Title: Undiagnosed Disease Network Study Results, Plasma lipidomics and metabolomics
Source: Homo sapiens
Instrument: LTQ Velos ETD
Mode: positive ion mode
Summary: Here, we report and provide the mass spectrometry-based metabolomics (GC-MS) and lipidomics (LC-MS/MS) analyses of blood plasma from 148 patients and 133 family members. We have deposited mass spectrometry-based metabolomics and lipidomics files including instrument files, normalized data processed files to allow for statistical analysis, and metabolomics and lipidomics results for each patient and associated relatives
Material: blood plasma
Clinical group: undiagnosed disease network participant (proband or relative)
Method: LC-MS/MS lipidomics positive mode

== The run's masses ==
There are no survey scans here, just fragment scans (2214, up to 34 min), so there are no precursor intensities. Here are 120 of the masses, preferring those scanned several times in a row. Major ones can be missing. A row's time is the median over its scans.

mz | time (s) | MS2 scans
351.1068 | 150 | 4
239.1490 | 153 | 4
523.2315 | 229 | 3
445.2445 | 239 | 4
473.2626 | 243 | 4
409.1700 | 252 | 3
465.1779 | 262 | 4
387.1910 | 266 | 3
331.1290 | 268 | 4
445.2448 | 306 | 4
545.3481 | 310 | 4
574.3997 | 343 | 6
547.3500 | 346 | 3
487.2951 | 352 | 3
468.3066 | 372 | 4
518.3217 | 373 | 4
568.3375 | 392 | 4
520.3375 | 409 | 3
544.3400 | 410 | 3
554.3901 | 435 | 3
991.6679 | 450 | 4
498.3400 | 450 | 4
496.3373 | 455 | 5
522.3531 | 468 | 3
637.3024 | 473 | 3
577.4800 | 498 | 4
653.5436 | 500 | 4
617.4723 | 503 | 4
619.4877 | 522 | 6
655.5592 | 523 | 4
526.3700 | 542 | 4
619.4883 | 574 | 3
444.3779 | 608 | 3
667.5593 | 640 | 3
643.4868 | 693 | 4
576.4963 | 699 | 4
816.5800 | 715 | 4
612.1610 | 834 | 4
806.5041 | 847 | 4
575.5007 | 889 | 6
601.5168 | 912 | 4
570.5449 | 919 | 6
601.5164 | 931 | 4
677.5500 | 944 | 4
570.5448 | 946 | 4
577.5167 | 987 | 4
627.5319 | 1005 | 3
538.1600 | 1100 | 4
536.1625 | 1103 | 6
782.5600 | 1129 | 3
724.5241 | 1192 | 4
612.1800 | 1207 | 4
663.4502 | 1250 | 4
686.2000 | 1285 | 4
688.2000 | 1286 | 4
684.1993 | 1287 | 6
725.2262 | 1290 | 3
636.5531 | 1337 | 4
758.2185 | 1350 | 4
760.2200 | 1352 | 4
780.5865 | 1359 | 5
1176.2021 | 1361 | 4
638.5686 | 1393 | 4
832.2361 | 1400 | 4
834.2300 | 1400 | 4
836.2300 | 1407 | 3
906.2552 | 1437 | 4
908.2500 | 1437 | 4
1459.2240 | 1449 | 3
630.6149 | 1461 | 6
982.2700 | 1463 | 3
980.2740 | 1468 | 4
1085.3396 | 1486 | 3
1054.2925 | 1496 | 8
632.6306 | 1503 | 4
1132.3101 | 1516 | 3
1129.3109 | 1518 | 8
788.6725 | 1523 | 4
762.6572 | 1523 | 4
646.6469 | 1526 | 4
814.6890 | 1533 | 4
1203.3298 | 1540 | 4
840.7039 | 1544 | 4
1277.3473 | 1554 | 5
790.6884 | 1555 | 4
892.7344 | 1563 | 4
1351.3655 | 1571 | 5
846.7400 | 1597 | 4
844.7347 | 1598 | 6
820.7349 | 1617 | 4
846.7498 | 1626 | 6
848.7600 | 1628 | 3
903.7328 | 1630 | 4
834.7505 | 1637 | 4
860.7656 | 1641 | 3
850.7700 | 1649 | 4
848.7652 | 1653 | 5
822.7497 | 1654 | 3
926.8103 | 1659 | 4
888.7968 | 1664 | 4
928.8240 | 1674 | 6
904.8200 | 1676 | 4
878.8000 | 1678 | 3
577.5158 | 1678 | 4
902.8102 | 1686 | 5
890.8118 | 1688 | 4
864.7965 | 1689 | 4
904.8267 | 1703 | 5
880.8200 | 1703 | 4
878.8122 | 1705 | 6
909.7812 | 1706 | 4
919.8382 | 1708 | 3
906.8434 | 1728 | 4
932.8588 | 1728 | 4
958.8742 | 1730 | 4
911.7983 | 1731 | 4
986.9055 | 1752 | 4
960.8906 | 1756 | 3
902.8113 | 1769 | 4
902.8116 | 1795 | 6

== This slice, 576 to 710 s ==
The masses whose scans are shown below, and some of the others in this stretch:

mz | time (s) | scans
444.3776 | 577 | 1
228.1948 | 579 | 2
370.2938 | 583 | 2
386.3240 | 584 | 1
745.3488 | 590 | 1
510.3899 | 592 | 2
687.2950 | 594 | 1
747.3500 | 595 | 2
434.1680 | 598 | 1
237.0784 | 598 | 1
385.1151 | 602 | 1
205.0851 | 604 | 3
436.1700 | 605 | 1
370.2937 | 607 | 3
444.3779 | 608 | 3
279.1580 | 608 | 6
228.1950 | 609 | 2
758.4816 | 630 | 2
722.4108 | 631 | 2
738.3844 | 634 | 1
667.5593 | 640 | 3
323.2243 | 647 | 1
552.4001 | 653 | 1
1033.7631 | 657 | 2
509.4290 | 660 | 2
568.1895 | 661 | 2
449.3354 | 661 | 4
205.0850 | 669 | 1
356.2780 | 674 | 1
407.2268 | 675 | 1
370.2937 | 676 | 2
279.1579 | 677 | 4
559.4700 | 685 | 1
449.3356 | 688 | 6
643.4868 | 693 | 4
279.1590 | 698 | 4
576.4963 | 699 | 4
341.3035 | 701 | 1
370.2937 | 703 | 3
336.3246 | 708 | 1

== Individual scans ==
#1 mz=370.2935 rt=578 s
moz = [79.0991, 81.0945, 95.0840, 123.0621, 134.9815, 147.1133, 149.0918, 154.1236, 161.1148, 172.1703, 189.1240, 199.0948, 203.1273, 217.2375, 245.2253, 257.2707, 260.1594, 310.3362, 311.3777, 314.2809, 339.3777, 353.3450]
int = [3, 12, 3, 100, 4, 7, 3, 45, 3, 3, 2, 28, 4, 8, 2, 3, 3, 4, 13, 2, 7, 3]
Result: Best ion formula, uncertain: C21H40NO4+. This scan alone may not settle the call.

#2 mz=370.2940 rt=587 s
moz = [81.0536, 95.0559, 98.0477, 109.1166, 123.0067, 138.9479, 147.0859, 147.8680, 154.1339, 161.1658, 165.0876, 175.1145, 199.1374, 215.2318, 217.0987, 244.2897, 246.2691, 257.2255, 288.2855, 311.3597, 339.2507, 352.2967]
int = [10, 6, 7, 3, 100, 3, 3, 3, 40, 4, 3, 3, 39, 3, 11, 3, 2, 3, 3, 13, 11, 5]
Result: Best ion formula, uncertain: C21H40NO4+. This scan alone may not settle the call. Confidence 0.73.
Annotated peaks:
339.2507 C20H35O4+ (loss of CH5N)

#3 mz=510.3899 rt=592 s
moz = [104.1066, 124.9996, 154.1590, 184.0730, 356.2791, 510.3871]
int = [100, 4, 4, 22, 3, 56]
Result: Likely the lipid LPC O-18:0 (C26H56NO6P, [M+H]+). Confidence 0.75.
Annotated peaks:
104.1066 C5H14NO+
184.0730 C5H15NO4P+
510.3871 precursor

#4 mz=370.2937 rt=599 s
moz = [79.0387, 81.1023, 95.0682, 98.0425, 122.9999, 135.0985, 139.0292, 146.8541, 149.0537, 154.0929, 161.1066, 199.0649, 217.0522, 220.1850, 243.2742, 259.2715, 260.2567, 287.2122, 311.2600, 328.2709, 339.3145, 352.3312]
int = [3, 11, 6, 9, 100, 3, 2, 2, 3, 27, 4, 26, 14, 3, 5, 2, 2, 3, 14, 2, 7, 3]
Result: Best ion formula, uncertain: C21H40NO4+. This scan alone may not settle the call. Some main peaks are unassigned, so the spectrum may be mixed.

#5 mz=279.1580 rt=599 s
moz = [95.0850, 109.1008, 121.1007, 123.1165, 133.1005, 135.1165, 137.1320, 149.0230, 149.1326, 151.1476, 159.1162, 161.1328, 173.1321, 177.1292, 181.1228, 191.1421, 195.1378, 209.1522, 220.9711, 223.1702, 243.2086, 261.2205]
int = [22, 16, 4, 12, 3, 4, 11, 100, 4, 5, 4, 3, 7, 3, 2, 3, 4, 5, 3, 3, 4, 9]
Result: C16H23O4+; most likely C16H22O4 as [M+H]+. No structure assigned. Confidence 0.90. Likely class: Benzene and substituted derivatives.
Annotated peaks:
95.0850 C7H11+
109.1008 C8H13+
121.1007 C9H13+
123.1165 C9H15+
135.1165 C10H15+
137.1320 C10H17+
149.0230 C8H5O3+
149.1326 C11H17+
151.1476 C11H19+
173.1321 C13H17+
195.1378 C12H19O2+ (loss of C4H4O2)
209.1522 C13H21O2+ (loss of C3H2O2)

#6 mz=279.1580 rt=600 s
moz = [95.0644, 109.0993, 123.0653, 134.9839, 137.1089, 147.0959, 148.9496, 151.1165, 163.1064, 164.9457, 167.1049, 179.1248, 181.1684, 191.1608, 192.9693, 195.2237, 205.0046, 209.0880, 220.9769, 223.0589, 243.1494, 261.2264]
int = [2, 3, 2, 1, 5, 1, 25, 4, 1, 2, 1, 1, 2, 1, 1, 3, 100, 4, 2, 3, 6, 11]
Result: The ion is C16H23O4+. This scan alone may not settle the call. Some main peaks are unassigned, so the spectrum may be mixed.

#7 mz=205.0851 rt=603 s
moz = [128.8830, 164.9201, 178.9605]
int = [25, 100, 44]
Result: Likely inorganic or metal-containing ion. This scan alone may not settle the call. Confidence 0.78.

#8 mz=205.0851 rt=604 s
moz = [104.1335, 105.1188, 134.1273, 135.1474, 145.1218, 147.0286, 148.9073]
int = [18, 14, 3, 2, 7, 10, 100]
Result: Best ion formula, uncertain: C12H13O3+. This scan alone may not settle the call. Some main peaks are unassigned, so the spectrum may be mixed.

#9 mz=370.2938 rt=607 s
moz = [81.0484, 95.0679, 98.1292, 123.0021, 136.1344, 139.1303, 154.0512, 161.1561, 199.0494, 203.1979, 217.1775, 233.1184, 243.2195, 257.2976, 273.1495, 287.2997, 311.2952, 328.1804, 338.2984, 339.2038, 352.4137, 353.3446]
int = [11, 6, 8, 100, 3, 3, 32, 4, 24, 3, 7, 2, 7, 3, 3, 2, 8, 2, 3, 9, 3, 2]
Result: Best ion formula, uncertain: C21H40NO4+. This scan alone may not settle the call.

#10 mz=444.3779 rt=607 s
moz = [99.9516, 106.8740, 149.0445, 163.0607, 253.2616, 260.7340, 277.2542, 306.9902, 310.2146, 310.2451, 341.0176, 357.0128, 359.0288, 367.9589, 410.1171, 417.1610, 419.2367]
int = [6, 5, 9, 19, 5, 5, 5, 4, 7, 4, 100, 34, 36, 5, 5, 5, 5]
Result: Likely siloxane background ion. Confidence 0.95.

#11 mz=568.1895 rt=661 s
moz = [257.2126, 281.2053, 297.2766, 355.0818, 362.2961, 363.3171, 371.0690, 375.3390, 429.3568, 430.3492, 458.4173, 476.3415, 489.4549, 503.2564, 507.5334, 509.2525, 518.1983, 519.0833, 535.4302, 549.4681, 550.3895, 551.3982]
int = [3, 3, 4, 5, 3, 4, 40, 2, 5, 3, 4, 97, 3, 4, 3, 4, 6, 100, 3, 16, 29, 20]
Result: Likely siloxane background ion. This scan alone may not settle the call. Confidence 0.93.

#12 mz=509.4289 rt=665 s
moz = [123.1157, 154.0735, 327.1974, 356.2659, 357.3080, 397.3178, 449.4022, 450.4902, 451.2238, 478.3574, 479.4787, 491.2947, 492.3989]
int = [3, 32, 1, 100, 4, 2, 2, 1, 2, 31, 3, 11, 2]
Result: Best ion formula, uncertain: C30H57N2O4+. This scan alone may not settle the call. Confidence 0.74.
Annotated peaks:
154.0735 C7H10N2O2+•
Chance of each structure for C30H56N2O4 [M+H]+:
Bis(1,2,2,6,6-pentamethyl-4-piperidyl) sebacate, CN1C(C)(C)CC(OC(=O)CCCCCCCCC(=O)OC2CC(C)(C)N(C)C(C)(C)C2)CC1(C)C 28%
CN1CCC(OC(=O)C(CCCCCCCC(=O)O)C2CCN(C)C(C)(C)C2(C)C)C(C)(C)C1(C)C 4%
bis(1,2,2,5,5-pentamethylpiperidin-4-yl) decanedioate, CN1CC(C)(C)C(OC(=O)CCCCCCCCC(=O)OC2CC(C)(C)N(C)CC2(C)C)CC1(C)C 4%
not listed 64%

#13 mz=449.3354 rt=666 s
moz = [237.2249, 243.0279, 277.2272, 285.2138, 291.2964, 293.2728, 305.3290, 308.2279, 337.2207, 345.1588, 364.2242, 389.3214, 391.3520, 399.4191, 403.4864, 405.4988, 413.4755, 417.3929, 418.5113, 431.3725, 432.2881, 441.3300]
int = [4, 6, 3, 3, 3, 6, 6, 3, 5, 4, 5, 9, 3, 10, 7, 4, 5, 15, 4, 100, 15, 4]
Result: Best ion formula, uncertain: C26H45N2O4+. This scan alone may not settle the call. Some main peaks are unassigned, so the spectrum may be mixed.

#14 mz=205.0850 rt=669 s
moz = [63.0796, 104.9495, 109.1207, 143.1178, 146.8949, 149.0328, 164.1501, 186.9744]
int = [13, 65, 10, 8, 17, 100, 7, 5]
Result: Best ion formula, uncertain: C12H13O3+. This scan alone may not settle the call. Some main peaks are unassigned, so the spectrum may be mixed.

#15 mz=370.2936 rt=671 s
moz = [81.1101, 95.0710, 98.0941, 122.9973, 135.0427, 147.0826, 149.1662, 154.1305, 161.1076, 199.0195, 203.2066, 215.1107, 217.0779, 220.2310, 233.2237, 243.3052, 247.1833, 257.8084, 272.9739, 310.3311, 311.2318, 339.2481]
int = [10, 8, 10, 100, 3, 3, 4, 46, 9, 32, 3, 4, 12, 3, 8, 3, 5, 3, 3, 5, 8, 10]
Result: Best ion formula, uncertain: C21H40NO4+. This scan alone may not settle the call.

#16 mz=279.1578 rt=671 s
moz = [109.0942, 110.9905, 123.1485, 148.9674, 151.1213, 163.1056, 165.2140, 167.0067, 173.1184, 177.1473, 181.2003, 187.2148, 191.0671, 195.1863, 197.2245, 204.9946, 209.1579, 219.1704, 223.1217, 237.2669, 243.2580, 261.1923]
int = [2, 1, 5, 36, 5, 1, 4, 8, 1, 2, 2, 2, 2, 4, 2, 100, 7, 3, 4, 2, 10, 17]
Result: The ion is C16H23O4+. This scan alone may not settle the call. Some main peaks are unassigned, so the spectrum may be mixed.

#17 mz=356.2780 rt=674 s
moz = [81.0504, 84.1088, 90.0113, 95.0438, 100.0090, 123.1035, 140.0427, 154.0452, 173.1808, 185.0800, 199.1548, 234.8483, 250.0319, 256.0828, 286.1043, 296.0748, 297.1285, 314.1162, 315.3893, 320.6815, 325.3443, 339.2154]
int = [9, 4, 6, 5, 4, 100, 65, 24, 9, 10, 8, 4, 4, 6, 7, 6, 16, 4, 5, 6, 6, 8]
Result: Best ion formula, uncertain: C20H38NO4+. This scan alone may not settle the call. Confidence 0.79.
Annotated peaks:
185.0800 C9H13O4+

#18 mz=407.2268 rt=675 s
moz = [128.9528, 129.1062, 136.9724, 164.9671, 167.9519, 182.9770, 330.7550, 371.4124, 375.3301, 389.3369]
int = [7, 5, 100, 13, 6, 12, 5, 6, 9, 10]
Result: C20H39O4S2+; most likely C20H38O4S2 as [M+H]+. No structure assigned. This scan alone may not settle the call. Confidence 0.81.
Annotated peaks:
136.9724 C3H5O2S2+
164.9671 C4H5O3S2+
182.9770 C4H7O4S2+
Chance of each structure for C20H38O4S2 [M+H]+:
CCCCC(CC)COC(=O)CSSCC(=O)OCC(CC)CCCC 14%
CCCCCCCCCCCCCCCCOC(=O)CSSCC(=O)O (in silico) 4%
CC(C)CCCCCOC(=O)CSSCC(=O)OCCCCCC(C)C 3%
octyl 2-[(2-octoxy-2-oxoethyl)disulfanyl]acetate, CCCCCCCCOC(=O)CSSCC(=O)OCCCCCCCC 3%
not listed 76%

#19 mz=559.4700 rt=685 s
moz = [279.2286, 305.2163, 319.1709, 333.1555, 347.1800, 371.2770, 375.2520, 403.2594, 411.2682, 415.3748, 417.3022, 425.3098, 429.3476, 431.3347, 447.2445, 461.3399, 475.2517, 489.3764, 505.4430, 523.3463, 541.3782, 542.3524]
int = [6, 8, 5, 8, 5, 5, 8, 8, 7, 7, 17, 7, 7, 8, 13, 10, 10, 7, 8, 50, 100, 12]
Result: Best ion formula, uncertain: C36H63O4+. This scan alone may not settle the call. Some main peaks are unassigned, so the spectrum may be mixed.

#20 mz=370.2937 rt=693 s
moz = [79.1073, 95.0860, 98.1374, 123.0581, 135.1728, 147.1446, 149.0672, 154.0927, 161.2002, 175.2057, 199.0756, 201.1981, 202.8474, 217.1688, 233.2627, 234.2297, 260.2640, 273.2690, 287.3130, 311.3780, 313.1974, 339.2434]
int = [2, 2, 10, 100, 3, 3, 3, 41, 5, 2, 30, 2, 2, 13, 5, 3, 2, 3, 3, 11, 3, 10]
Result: Best ion formula, uncertain: C21H40NO4+. This scan alone may not settle the call.

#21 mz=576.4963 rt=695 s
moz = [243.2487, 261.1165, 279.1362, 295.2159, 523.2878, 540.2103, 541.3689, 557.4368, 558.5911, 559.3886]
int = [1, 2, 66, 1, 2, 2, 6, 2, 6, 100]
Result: Best ion formula, uncertain: C36H66NO4+. This scan alone may not settle the call. Some main peaks are unassigned, so the spectrum may be mixed.

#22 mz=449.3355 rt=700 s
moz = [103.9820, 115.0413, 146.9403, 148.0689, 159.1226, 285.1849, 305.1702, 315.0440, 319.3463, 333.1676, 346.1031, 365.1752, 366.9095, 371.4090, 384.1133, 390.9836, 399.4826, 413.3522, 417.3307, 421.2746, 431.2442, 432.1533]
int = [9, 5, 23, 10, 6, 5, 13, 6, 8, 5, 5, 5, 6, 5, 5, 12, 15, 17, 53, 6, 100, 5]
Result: Best ion formula, uncertain: C26H45N2O4+. This scan alone may not settle the call. Some main peaks are unassigned, so the spectrum may be mixed.

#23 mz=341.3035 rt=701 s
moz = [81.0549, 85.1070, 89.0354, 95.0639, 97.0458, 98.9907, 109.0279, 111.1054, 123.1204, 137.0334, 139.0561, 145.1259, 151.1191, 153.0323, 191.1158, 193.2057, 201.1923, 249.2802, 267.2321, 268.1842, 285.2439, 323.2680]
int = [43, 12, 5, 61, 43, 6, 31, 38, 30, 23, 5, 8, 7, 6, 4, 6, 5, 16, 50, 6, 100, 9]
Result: Best ion formula, uncertain: C21H41O3+.

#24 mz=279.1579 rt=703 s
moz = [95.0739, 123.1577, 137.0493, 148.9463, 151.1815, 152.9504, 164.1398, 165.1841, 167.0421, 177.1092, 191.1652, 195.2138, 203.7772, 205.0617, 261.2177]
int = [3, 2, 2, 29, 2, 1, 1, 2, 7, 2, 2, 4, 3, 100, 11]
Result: The ion is C16H23O4+. This scan alone may not settle the call. Some main peaks are unassigned, so the spectrum may be mixed.

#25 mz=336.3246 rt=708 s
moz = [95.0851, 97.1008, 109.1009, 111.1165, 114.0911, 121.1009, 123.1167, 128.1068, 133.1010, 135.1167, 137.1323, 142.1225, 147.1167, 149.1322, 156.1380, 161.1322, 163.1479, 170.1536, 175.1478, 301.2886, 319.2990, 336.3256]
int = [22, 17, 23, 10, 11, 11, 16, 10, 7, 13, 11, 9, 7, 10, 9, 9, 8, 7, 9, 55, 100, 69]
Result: The ion is C22H42NO+. Confidence 0.99.
Annotated peaks:
95.0851 C7H11+
97.1008 C7H13+
109.1009 C8H13+
111.1165 C8H15+
114.0911 C6H12NO+
121.1009 C9H13+
123.1167 C9H15+
128.1068 C7H14NO+
133.1010 C10H13+
135.1167 C10H15+
137.1323 C10H17+
142.1225 C8H16NO+
147.1167 C11H15+
149.1322 C11H17+
156.1380 C9H18NO+
161.1322 C12H17+
163.1479 C12H19+
170.1536 C10H20NO+
175.1478 C13H19+
301.2886 C22H37+ (loss of H2O + NH3)
319.2990 C22H39O+ (loss of NH3)
336.3256 precursor

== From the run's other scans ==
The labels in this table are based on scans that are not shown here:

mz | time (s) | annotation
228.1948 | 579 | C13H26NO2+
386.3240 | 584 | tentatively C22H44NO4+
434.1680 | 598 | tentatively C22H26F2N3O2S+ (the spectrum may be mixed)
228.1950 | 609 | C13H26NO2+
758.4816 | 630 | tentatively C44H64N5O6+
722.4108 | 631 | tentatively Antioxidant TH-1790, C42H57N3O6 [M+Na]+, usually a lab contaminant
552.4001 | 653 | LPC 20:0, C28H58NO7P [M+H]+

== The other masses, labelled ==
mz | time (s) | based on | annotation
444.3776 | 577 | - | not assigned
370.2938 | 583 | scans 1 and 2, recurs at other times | tentatively C21H40NO4+ (perhaps background, or a peak's tail)
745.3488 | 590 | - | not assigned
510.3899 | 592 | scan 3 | likely LPC O-18:0, C26H56NO6P [M+H]+
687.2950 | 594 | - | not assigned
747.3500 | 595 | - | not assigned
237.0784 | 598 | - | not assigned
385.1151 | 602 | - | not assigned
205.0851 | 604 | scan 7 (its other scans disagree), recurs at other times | probably an inorganic or metal-containing ion (perhaps background, or a peak's tail)
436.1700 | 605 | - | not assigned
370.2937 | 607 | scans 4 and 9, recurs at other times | tentatively C21H40NO4+ (the spectrum may be mixed) (perhaps background, or a peak's tail)
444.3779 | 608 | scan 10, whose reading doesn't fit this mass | not assigned
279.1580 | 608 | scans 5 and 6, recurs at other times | probably C16H22O4 [M+H]+ (perhaps background, or a peak's tail)
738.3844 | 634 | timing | probably [M+K]+ of the molecule that gives 722.4108 (tentatively Antioxidant TH-1790), usually a lab contaminant
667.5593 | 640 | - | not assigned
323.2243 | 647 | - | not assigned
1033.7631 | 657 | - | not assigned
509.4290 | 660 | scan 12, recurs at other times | tentatively C30H57N2O4+ (perhaps background, or a peak's tail)
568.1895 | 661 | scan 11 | probably a siloxane background ion
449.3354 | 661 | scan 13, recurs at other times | tentatively C26H45N2O4+ (the spectrum may be mixed) (perhaps background, or a peak's tail)
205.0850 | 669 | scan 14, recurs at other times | tentatively C12H13O3+ (the spectrum may be mixed) (perhaps background, or a peak's tail)
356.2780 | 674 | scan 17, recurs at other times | tentatively C20H38NO4+ (perhaps background, or a peak's tail)
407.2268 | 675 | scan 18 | probably C20H38O4S2 [M+H]+
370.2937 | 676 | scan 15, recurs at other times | tentatively C21H40NO4+ (perhaps background, or a peak's tail)
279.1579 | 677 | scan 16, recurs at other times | probably C16H23O4+ (the spectrum may be mixed) (perhaps background, or a peak's tail)
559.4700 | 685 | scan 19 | tentatively C36H63O4+ (the spectrum may be mixed)
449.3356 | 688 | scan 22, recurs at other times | tentatively C26H45N2O4+ (the spectrum may be mixed) (perhaps background, or a peak's tail)
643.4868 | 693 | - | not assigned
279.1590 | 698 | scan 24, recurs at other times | probably C16H23O4+ (the spectrum may be mixed) (perhaps background, or a peak's tail)
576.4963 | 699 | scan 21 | tentatively C36H66NO4+ (the spectrum may be mixed)
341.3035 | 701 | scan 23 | tentatively C21H41O3+
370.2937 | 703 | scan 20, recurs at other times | tentatively C21H40NO4+ (perhaps background, or a peak's tail)
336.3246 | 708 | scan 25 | C22H42NO+

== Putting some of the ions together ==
- At 631 s, 2 masses probably come from one molecule, tentatively Antioxidant TH-1790 (C42H57N3O6), usually a lab contaminant: 722.4108 [M+Na]+ and 738.3844 [M+K]+.